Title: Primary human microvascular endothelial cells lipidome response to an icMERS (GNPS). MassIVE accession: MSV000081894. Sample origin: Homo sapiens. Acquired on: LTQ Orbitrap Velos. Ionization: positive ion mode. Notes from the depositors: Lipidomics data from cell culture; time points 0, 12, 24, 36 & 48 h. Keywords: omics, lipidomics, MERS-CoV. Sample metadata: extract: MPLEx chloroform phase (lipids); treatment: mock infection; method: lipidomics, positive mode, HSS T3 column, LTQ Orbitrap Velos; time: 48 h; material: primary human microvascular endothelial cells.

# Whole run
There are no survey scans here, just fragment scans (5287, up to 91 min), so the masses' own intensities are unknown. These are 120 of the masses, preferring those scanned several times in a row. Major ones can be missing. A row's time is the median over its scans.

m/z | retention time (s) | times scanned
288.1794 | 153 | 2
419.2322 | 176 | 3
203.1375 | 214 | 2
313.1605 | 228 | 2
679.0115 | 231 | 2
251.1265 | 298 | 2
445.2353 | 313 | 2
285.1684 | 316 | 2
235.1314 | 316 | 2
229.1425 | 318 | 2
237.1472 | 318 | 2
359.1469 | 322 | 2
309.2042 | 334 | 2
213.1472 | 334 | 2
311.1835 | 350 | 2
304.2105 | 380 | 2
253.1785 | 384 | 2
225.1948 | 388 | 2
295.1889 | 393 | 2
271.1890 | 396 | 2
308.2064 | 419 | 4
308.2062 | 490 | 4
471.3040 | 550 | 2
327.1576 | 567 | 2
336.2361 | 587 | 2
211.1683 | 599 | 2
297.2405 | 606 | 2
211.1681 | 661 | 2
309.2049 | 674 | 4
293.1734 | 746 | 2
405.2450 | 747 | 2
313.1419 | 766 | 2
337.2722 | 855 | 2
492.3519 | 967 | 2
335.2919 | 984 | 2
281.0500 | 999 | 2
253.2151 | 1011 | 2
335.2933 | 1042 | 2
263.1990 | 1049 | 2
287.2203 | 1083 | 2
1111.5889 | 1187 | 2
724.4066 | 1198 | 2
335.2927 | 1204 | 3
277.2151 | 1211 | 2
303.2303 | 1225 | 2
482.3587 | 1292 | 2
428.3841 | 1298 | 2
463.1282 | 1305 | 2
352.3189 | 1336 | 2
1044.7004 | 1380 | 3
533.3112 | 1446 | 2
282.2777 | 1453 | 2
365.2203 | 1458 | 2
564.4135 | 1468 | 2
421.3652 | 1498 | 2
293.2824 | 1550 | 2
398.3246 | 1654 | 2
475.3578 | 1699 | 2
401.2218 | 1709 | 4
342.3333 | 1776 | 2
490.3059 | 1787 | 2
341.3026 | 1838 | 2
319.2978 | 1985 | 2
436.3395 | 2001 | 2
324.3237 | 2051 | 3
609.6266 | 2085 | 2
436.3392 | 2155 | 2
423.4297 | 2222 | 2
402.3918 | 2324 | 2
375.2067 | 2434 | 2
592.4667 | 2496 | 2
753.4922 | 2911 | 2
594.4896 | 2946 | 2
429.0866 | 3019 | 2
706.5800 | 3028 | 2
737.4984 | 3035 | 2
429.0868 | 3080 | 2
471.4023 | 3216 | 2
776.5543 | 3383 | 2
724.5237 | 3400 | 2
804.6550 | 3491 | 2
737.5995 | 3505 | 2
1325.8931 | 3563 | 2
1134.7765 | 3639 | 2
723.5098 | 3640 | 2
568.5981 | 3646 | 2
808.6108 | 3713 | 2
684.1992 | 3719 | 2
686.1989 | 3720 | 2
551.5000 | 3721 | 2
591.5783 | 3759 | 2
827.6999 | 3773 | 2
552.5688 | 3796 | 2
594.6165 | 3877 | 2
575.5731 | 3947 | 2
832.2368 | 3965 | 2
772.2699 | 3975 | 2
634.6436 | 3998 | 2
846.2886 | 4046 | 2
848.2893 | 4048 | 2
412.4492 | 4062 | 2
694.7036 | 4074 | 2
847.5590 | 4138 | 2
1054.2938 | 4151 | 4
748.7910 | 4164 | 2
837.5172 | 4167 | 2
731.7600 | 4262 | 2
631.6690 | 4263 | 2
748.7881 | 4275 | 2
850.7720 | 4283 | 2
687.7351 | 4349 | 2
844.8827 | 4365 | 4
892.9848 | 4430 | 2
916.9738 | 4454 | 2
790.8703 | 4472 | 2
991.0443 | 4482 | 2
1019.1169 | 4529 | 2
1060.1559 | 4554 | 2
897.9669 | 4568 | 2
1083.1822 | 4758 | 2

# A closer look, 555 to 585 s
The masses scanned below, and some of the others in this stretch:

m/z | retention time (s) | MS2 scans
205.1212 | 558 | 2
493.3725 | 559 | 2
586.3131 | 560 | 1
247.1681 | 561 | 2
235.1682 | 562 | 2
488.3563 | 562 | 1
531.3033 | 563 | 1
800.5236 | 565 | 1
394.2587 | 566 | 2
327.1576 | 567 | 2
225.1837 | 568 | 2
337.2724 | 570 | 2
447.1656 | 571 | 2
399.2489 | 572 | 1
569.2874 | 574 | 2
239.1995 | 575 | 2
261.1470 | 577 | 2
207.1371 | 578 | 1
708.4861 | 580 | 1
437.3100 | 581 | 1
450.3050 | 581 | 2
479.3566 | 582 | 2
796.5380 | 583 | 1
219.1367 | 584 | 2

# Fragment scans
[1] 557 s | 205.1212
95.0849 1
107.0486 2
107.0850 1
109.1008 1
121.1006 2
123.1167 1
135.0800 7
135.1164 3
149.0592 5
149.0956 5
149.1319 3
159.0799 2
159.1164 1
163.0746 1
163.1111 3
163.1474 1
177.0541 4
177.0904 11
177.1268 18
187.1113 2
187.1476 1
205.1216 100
The ion is C13H17O2+.
Fragment ions:
m/z 107.0486 C7H7O+ (loss of C6H10O)
m/z 107.0850 C8H11+ (loss of C5H6O2)
m/z 109.1008 C8H13+ (loss of C5H4O2)
m/z 121.1006 C9H13+ (loss of C4H4O2)
m/z 135.0800 C9H11O+ (loss of C4H6O)
m/z 135.1164 C10H15+ (loss of C3H2O2)
m/z 149.0592 C9H9O2+ (loss of C4H8)
m/z 149.0956 C10H13O+ (loss of C3H4O)
m/z 149.1319 C11H17+ (loss of C2O2)
m/z 159.0799 C11H11O+ (loss of C2H6O)
m/z 163.1111 C11H15O+ (loss of C2H2O)
m/z 177.0904 C11H13O2+ (loss of C2H4)
m/z 177.1268 C12H17O+ (loss of CO)
m/z 187.1113 C13H15O+ (loss of H2O)
m/z 205.1216 C13H17O2+ precursor

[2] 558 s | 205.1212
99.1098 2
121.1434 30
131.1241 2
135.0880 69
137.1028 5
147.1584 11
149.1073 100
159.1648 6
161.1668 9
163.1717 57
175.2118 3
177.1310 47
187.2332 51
The ion is C13H17O2+. A better scan would help confirm this. Much of the strong signal is not assigned to this ion.

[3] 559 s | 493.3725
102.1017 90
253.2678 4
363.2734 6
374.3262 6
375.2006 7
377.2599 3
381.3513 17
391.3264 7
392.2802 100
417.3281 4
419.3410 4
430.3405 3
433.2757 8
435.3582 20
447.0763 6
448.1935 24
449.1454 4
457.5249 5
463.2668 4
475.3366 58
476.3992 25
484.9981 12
By mass alone: 102.1017 C4H12N3+. Tentative formulas, best first: C27H49N4O4+, score 0.13.

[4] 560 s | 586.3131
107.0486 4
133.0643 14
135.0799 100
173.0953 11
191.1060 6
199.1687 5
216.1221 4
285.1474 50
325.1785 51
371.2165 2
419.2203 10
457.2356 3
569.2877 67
The ion is C36H44NO6+.
Fragment ions:
m/z 133.0643 C9H9O+
m/z 135.0799 C9H11O+
m/z 173.0953 C12H13O+
m/z 191.1060 C12H15O2+
m/z 199.1687 C12H23O2+
m/z 216.1221 C10H18NO4+
m/z 285.1474 C18H21O3+
m/z 325.1785 C21H25O3+
m/z 419.2203 C27H31O4+
m/z 569.2877 C36H41O6+ (loss of NH3)

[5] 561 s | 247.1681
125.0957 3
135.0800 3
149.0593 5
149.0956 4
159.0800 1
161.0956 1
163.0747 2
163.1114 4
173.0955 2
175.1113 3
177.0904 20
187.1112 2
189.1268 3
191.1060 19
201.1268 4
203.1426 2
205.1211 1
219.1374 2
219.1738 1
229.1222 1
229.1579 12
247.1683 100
The ion is C16H23O2+.
Fragment ions:
m/z 125.0957 C8H13O+
m/z 135.0800 C9H11O+
m/z 149.0593 C9H9O2+ (loss of C7H14)
m/z 149.0956 C10H13O+ (loss of C6H10O)
m/z 159.0800 C11H11O+ (loss of C5H12O)
m/z 161.0956 C11H13O+ (loss of C5H10O)
m/z 163.0747 C10H11O2+ (loss of C6H12)
m/z 163.1114 C11H15O+ (loss of C5H8O)
m/z 173.0955 C12H13O+ (loss of C4H10O)
m/z 175.1113 C12H15O+ (loss of C4H8O)
m/z 177.0904 C11H13O2+ (loss of C5H10)
m/z 187.1112 C13H15O+ (loss of C3H8O)
m/z 189.1268 C13H17O+ (loss of C3H6O)
m/z 191.1060 C12H15O2+ (loss of C4H8)
m/z 201.1268 C14H17O+ (loss of C2H6O)
m/z 203.1426 C14H19O+ (loss of C2H4O)
m/z 205.1211 C13H17O2+ (loss of C3H6)
m/z 219.1374 C14H19O2+ (loss of C2H4)
m/z 219.1738 C15H23O+ (loss of CO)
m/z 229.1579 C16H21O+ (loss of H2O)
m/z 247.1683 C16H23O2+ precursor

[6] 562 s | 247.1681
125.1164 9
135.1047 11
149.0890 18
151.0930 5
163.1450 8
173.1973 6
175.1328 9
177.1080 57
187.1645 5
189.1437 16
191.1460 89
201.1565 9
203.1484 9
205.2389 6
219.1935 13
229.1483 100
The ion is C16H23O2+. A better scan would help confirm this. Much of the strong signal is not assigned to this ion.

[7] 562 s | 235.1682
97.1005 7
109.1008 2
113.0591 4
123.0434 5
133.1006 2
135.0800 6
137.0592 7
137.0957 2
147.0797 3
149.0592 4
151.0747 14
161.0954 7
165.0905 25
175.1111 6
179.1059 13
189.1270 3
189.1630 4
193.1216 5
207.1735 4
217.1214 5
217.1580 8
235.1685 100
The ion is C15H23O2+.
Fragment ions:
m/z 97.1005 C7H13+
m/z 109.1008 C8H13+
m/z 113.0591 C6H9O2+
m/z 123.0434 C7H7O2+
m/z 133.1006 C10H13+
m/z 135.0800 C9H11O+
m/z 137.0592 C8H9O2+ (loss of C7H14)
m/z 137.0957 C9H13O+ (loss of C6H10O)
m/z 147.0797 C10H11O+ (loss of C5H12O)
m/z 149.0592 C9H9O2+ (loss of C6H14)
m/z 151.0747 C9H11O2+ (loss of C6H12)
m/z 161.0954 C11H13O+ (loss of C4H10O)
m/z 165.0905 C10H13O2+ (loss of C5H10)
m/z 175.1111 C12H15O+ (loss of C3H8O)
m/z 179.1059 C11H15O2+ (loss of C4H8)
m/z 189.1270 C13H17O+ (loss of C2H6O)
m/z 189.1630 C14H21+ (loss of CH2O2)
m/z 193.1216 C12H17O2+ (loss of C3H6)
m/z 207.1735 C14H23O+ (loss of CO)
m/z 217.1580 C15H21O+ (loss of H2O)
m/z 235.1685 C15H23O2+ precursor

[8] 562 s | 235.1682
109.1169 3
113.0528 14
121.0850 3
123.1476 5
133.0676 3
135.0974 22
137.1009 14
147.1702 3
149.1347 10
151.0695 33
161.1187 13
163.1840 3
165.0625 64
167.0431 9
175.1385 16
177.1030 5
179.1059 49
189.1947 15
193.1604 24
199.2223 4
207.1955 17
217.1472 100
Best ion formula, uncertain: C15H23O2+. Much of the strong signal is not assigned to this ion.

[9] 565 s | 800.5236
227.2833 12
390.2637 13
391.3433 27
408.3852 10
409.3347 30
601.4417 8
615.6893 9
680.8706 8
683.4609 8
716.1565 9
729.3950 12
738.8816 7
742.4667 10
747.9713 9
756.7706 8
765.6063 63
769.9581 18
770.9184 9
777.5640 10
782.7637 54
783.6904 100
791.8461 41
Best ion formula, uncertain: C42H70N7O8+. Another ion of the same compound would help confirm this. Much of the strong signal is not assigned to this ion.

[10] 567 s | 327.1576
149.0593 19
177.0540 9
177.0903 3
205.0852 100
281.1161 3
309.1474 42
Ion C20H23O4+, likely [M+H]+ of C20H22O4; structure open.
Fragment ions:
m/z 149.0593 C9H9O2+
m/z 177.0540 C10H9O3+
m/z 205.0852 C12H13O3+
m/z 309.1474 C20H21O3+ (loss of H2O)
Ranked candidates for C20H22O4 [M+H]+:
CCOc1ccc(C(=O)CCC(=O)c2ccc(OCC)cc2)cc1 (in silico), p=21%
not listed, p=79%

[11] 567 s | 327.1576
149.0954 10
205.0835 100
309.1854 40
The ion is C20H23O4+. A better scan would help confirm this. Much of the strong signal is not assigned to this ion.

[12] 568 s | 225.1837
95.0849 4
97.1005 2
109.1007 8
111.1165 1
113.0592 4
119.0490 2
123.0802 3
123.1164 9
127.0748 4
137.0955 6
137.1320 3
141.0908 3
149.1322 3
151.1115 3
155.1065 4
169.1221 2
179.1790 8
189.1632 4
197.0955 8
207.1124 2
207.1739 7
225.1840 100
The ion is C14H25O2+.
Fragment ions:
m/z 95.0849 C7H11+
m/z 97.1005 C7H13+
m/z 109.1007 C8H13+
m/z 111.1165 C8H15+
m/z 113.0592 C6H9O2+
m/z 123.0802 C8H11O+
m/z 123.1164 C9H15+
m/z 127.0748 C7H11O2+ (loss of C7H14)
m/z 137.0955 C9H13O+ (loss of C5H12O)
m/z 137.1320 C10H17+ (loss of C4H8O2)
m/z 141.0908 C8H13O2+ (loss of C6H12)
m/z 149.1322 C11H17+ (loss of C3H8O2)
m/z 151.1115 C10H15O+ (loss of C4H10O)
m/z 155.1065 C9H15O2+ (loss of C5H10)
m/z 169.1221 C10H17O2+ (loss of C4H8)
m/z 179.1790 C13H23+ (loss of CH2O2)
m/z 189.1632 C14H21+ (loss of 2 H2O)
m/z 207.1739 C14H23O+ (loss of H2O)
m/z 225.1840 C14H25O2+ precursor

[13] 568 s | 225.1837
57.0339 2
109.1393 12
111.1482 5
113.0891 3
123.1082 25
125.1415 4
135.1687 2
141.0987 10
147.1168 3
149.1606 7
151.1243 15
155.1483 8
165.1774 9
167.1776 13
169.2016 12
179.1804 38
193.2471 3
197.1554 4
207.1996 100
The ion is C14H25O2+. A better scan would help confirm this. Much of the strong signal is not assigned to this ion.

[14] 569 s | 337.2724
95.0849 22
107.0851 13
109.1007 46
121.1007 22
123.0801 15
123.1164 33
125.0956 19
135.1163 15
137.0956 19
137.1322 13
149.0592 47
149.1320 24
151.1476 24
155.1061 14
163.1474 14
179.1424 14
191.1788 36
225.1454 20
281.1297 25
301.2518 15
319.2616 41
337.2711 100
The ion is C21H37O3+.
Fragment ions:
m/z 95.0849 C7H11+
m/z 107.0851 C8H11+
m/z 109.1007 C8H13+
m/z 121.1007 C9H13+
m/z 123.0801 C8H11O+
m/z 123.1164 C9H15+
m/z 125.0956 C8H13O+
m/z 135.1163 C10H15+
m/z 137.0956 C9H13O+
m/z 137.1322 C10H17+
m/z 149.0592 C9H9O2+
m/z 149.1320 C11H17+
m/z 151.1476 C11H19+
m/z 155.1061 C9H15O2+
m/z 163.1474 C12H19+
m/z 179.1424 C12H19O+
m/z 191.1788 C14H23+
m/z 301.2518 C21H33O+ (loss of 2 H2O)
m/z 319.2616 C21H35O2+ (loss of H2O)
m/z 337.2711 C21H37O3+ precursor

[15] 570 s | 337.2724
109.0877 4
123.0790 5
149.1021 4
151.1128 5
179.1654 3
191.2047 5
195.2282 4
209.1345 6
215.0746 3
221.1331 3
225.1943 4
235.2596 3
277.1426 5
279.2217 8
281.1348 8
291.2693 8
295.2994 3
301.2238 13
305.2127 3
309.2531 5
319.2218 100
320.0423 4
The ion is C21H37O3+. A better scan would help confirm this. Much of the strong signal is not assigned to this ion.

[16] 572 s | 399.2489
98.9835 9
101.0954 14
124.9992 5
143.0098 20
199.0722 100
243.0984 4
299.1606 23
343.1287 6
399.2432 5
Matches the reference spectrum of Tri(butoxyethyl)phosphate. Formula C18H39O7P, ion [M+H]+, structure C(CC)COCCOP(=O)(OCCOCCCC)OCCOCCCC.
Fragment ions:
m/z 98.9835 H4O4P+
m/z 101.0954 C6H13O+ (piece *CCOCCCC)
m/z 124.9992 C2H6O4P+
m/z 143.0098 C2H8O5P+
m/z 199.0722 C6H16O5P+
m/z 243.0984 C8H20O6P+
m/z 299.1606 C12H28O6P+ (piece *OP(=O)(OCCOCCCC)OCCOCCCC)

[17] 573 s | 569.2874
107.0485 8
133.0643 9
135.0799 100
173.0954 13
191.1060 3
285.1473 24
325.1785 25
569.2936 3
[M+H]+ of C36H40O6; a weak lead is CC(C)(c1ccc(O)cc1)c1ccc(OCC(O)COc2ccc(C(C)(C)c3ccc(OCC4CO4)cc3)cc2)cc1 or something close to it.
Fragment ions:
m/z 107.0485 C7H7O+
m/z 133.0643 C9H9O+
m/z 135.0799 C9H11O+
m/z 173.0954 C12H13O+
m/z 285.1473 C18H21O3+
m/z 325.1785 C21H25O3+
m/z 569.2936 C36H41O6+ precursor

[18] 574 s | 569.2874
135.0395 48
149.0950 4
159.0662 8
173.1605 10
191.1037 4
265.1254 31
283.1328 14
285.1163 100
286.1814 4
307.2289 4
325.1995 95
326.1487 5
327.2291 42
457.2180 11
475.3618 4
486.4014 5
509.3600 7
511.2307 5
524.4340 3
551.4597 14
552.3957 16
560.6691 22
Best ion formula, uncertain: C36H41O6+. A better scan would help confirm this. Much of the strong signal is not assigned to this ion.

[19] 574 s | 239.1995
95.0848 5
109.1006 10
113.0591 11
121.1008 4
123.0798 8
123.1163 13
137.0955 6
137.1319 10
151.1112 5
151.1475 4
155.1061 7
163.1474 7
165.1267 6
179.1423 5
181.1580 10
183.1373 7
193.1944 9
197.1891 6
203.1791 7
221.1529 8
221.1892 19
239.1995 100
Ion C15H27O2+, likely [M+H]+ of C15H26O2; structure open.
Fragment ions:
m/z 95.0848 C7H11+
m/z 109.1006 C8H13+
m/z 113.0591 C6H9O2+
m/z 121.1008 C9H13+
m/z 123.0798 C8H11O+
m/z 123.1163 C9H15+
m/z 137.0955 C9H13O+
m/z 137.1319 C10H17+
m/z 151.1112 C10H15O+ (loss of C5H12O)
m/z 151.1475 C11H19+ (loss of C4H8O2)
m/z 155.1061 C9H15O2+ (loss of C6H12)
m/z 163.1474 C12H19+ (loss of C3H8O2)
m/z 165.1267 C11H17O+ (loss of C4H10O)
m/z 179.1423 C12H19O+ (loss of C3H8O)
m/z 181.1580 C12H21O+ (loss of C3H6O)
m/z 183.1373 C11H19O2+ (loss of C4H8)
m/z 193.1944 C14H25+ (loss of CH2O2)
m/z 197.1891 C13H25O+ (loss of C2H2O)
m/z 203.1791 C15H23+ (loss of 2 H2O)
m/z 221.1892 C15H25O+ (loss of H2O)
m/z 239.1995 C15H27O2+ precursor

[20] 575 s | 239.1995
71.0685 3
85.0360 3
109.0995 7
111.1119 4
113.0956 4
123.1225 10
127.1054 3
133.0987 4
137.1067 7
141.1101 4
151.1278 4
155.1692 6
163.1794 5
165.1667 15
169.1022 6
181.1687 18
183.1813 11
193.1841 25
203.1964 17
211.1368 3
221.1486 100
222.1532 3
The ion is C15H27O2+. A better scan would help confirm this. Much of the strong signal is not assigned to this ion.

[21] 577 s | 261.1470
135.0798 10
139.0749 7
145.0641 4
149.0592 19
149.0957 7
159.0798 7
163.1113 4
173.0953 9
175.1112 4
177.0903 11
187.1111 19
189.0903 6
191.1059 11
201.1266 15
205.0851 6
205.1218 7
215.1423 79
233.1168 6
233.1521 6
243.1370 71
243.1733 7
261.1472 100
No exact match. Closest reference: parthenolide, C=C1C(=O)OC2C1CCC(C)=CCCC1(C)OC21 ([M+H-H2O]+ 231.1380), shifted by +30.0106 (+CH2O). Ion formula C16H21O3+. The formula is firmer than the structure.
Fragment ions:
m/z 135.0798 C9H11O+
m/z 149.0592 C9H9O2+
m/z 149.0957 C10H13O+
m/z 159.0798 C11H11O+
m/z 163.1113 C11H15O+ (loss of C5H6O2)
m/z 173.0953 C12H13O+ (loss of C4H8O2)
m/z 175.1112 C12H15O+ (loss of C4H6O2)
m/z 177.0903 C11H13O2+ (loss of C5H8O)
m/z 187.1111 C13H15O+ (loss of C3H6O2)
m/z 189.0903 C12H13O2+ (loss of C4H8O)
m/z 191.1059 C12H15O2+ (loss of C4H6O)
m/z 201.1266 C14H17O+ (loss of C2H4O2)
m/z 205.0851 C12H13O3+ (loss of C4H8)
m/z 205.1218 C13H17O2+ (loss of C3H4O)
m/z 215.1423 C15H19O+ (loss of CH2O2)
m/z 233.1168 C14H17O3+ (loss of C2H4)
m/z 233.1521 C15H21O2+ (loss of CO)
m/z 243.1370 C16H19O2+ (loss of H2O)
m/z 261.1472 C16H21O3+ precursor

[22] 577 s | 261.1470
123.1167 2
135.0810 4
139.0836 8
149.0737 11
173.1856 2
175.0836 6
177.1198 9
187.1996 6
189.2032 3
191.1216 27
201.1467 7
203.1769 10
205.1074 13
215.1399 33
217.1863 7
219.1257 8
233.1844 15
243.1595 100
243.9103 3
The ion is C16H21O3+. A better scan would help confirm this. Much of the strong signal is not assigned to this ion.

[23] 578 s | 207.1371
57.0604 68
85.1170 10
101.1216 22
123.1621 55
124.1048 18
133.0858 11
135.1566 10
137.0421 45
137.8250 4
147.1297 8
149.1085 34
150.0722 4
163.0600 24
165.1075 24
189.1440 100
Best ion formula, uncertain: C13H19O2+. A better scan would help confirm this. Much of the strong signal is not assigned to this ion.

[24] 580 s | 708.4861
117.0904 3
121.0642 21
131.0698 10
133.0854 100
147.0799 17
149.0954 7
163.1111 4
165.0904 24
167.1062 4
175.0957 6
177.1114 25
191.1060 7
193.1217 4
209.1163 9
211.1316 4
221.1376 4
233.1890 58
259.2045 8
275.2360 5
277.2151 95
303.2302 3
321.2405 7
Ion C36H70NO12+, likely [M+NH4]+ of C36H66O12; structure open.
Fragment ions:
m/z 121.0642 C8H9O+
m/z 131.0698 C6H11O3+
m/z 133.0854 C6H13O3+
m/z 147.0799 C10H11O+
m/z 149.0954 C10H13O+
m/z 165.0904 C10H13O2+
m/z 175.0957 C8H15O4+
m/z 177.1114 C8H17O4+
m/z 191.1060 C12H15O2+
m/z 193.1217 C12H17O2+
m/z 209.1163 C12H17O3+
m/z 233.1890 C16H25O+
m/z 259.2045 C18H27O+
m/z 275.2360 C19H31O+
m/z 277.2151 C18H29O2+
m/z 321.2405 C20H33O3+
Ranked candidates for C36H66O12 [M+NH4]+:
Octoxynol-11, CC(C)(C)CC(C)(C)c1ccc(OCCOCCOCCOCCOCCOCCOCCOCCOCCOCCOCCO)cc1, p=44%
CCCCCCCCc1ccc(OCCOCCOCCOCCOCCOCCOCCOCCOCCOCCOCCO)cc1, p=20%
not listed, p=36%

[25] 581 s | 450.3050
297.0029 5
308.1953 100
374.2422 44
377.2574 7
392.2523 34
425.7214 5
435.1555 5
No annotation.

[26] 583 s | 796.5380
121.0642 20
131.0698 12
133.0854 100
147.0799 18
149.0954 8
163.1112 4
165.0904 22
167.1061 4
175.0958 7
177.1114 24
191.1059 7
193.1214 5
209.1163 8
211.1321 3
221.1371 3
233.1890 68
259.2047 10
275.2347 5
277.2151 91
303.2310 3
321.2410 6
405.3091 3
Ion C40H78NO14+, likely [M+NH4]+ of C40H74O14; structure open.
Fragment ions:
m/z 121.0642 C8H9O+
m/z 131.0698 C6H11O3+
m/z 133.0854 C6H13O3+
m/z 147.0799 C10H11O+
m/z 149.0954 C10H13O+
m/z 163.1112 C11H15O+
m/z 165.0904 C10H13O2+
m/z 175.0958 C8H15O4+
m/z 177.1114 C8H17O4+
m/z 191.1059 C12H15O2+
m/z 193.1214 C12H17O2+
m/z 209.1163 C12H17O3+
m/z 233.1890 C16H25O+
m/z 259.2047 C18H27O+
m/z 275.2347 C19H31O+
m/z 277.2151 C18H29O2+
m/z 321.2410 C20H33O3+
Ranked candidates for C40H74O14 [M+NH4]+:
Triton X-100.13, CC(C)(C)CC(C)(C)c1ccc(OCCOCCOCCOCCOCCOCCOCCOCCOCCOCCOCCOCCOCCO)cc1, p=46%
CCCCCCCCc1ccc(OCCOCCOCCOCCOCCOCCOCCOCCOCCOCCOCCOCCOCCO)cc1, p=13%
not listed, p=41%

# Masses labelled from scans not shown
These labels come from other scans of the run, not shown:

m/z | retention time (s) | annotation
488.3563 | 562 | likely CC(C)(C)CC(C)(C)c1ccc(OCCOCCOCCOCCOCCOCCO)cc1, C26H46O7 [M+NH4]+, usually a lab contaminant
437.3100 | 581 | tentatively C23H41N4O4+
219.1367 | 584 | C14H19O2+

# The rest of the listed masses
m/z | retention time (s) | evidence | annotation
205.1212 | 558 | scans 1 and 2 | C13H17O2+
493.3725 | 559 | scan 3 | unknown
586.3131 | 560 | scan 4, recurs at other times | C36H44NO6+ (perhaps background, or a peak's tail)
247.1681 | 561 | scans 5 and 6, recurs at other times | C16H23O2+ (perhaps background, or a peak's tail)
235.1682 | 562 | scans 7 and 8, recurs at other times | C15H23O2+ (perhaps background, or a peak's tail)
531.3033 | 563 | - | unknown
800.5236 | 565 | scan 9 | tentatively C42H70N7O8+ (the spectrum may be mixed)
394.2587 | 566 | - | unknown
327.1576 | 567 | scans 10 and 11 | probably C20H22O4 [M+H]+
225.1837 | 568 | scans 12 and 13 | C14H25O2+
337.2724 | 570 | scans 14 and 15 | C21H37O3+
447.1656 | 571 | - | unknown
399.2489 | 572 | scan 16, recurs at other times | putatively Tri(butoxyethyl)phosphate, C18H39O7P [M+H]+, usually a lab contaminant (perhaps background, or a peak's tail)
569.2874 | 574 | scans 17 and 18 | tentatively CC(C)(c1ccc(O)cc1)c1ccc(OCC(O)COc2ccc(C(C)(C)c3ccc(OCC4CO4)cc3)cc2)cc1 or an isomer, C36H40O6 [M+H]+, usually a lab contaminant
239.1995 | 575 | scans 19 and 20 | probably C15H26O2 [M+H]+
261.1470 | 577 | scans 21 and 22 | C16H21O3+
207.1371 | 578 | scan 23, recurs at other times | tentatively C13H19O2+ (the spectrum may be mixed) (perhaps background, or a peak's tail)
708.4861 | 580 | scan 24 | probably C36H66O12 [M+NH4]+
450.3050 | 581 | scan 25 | unknown
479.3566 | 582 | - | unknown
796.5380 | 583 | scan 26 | probably C40H74O14 [M+NH4]+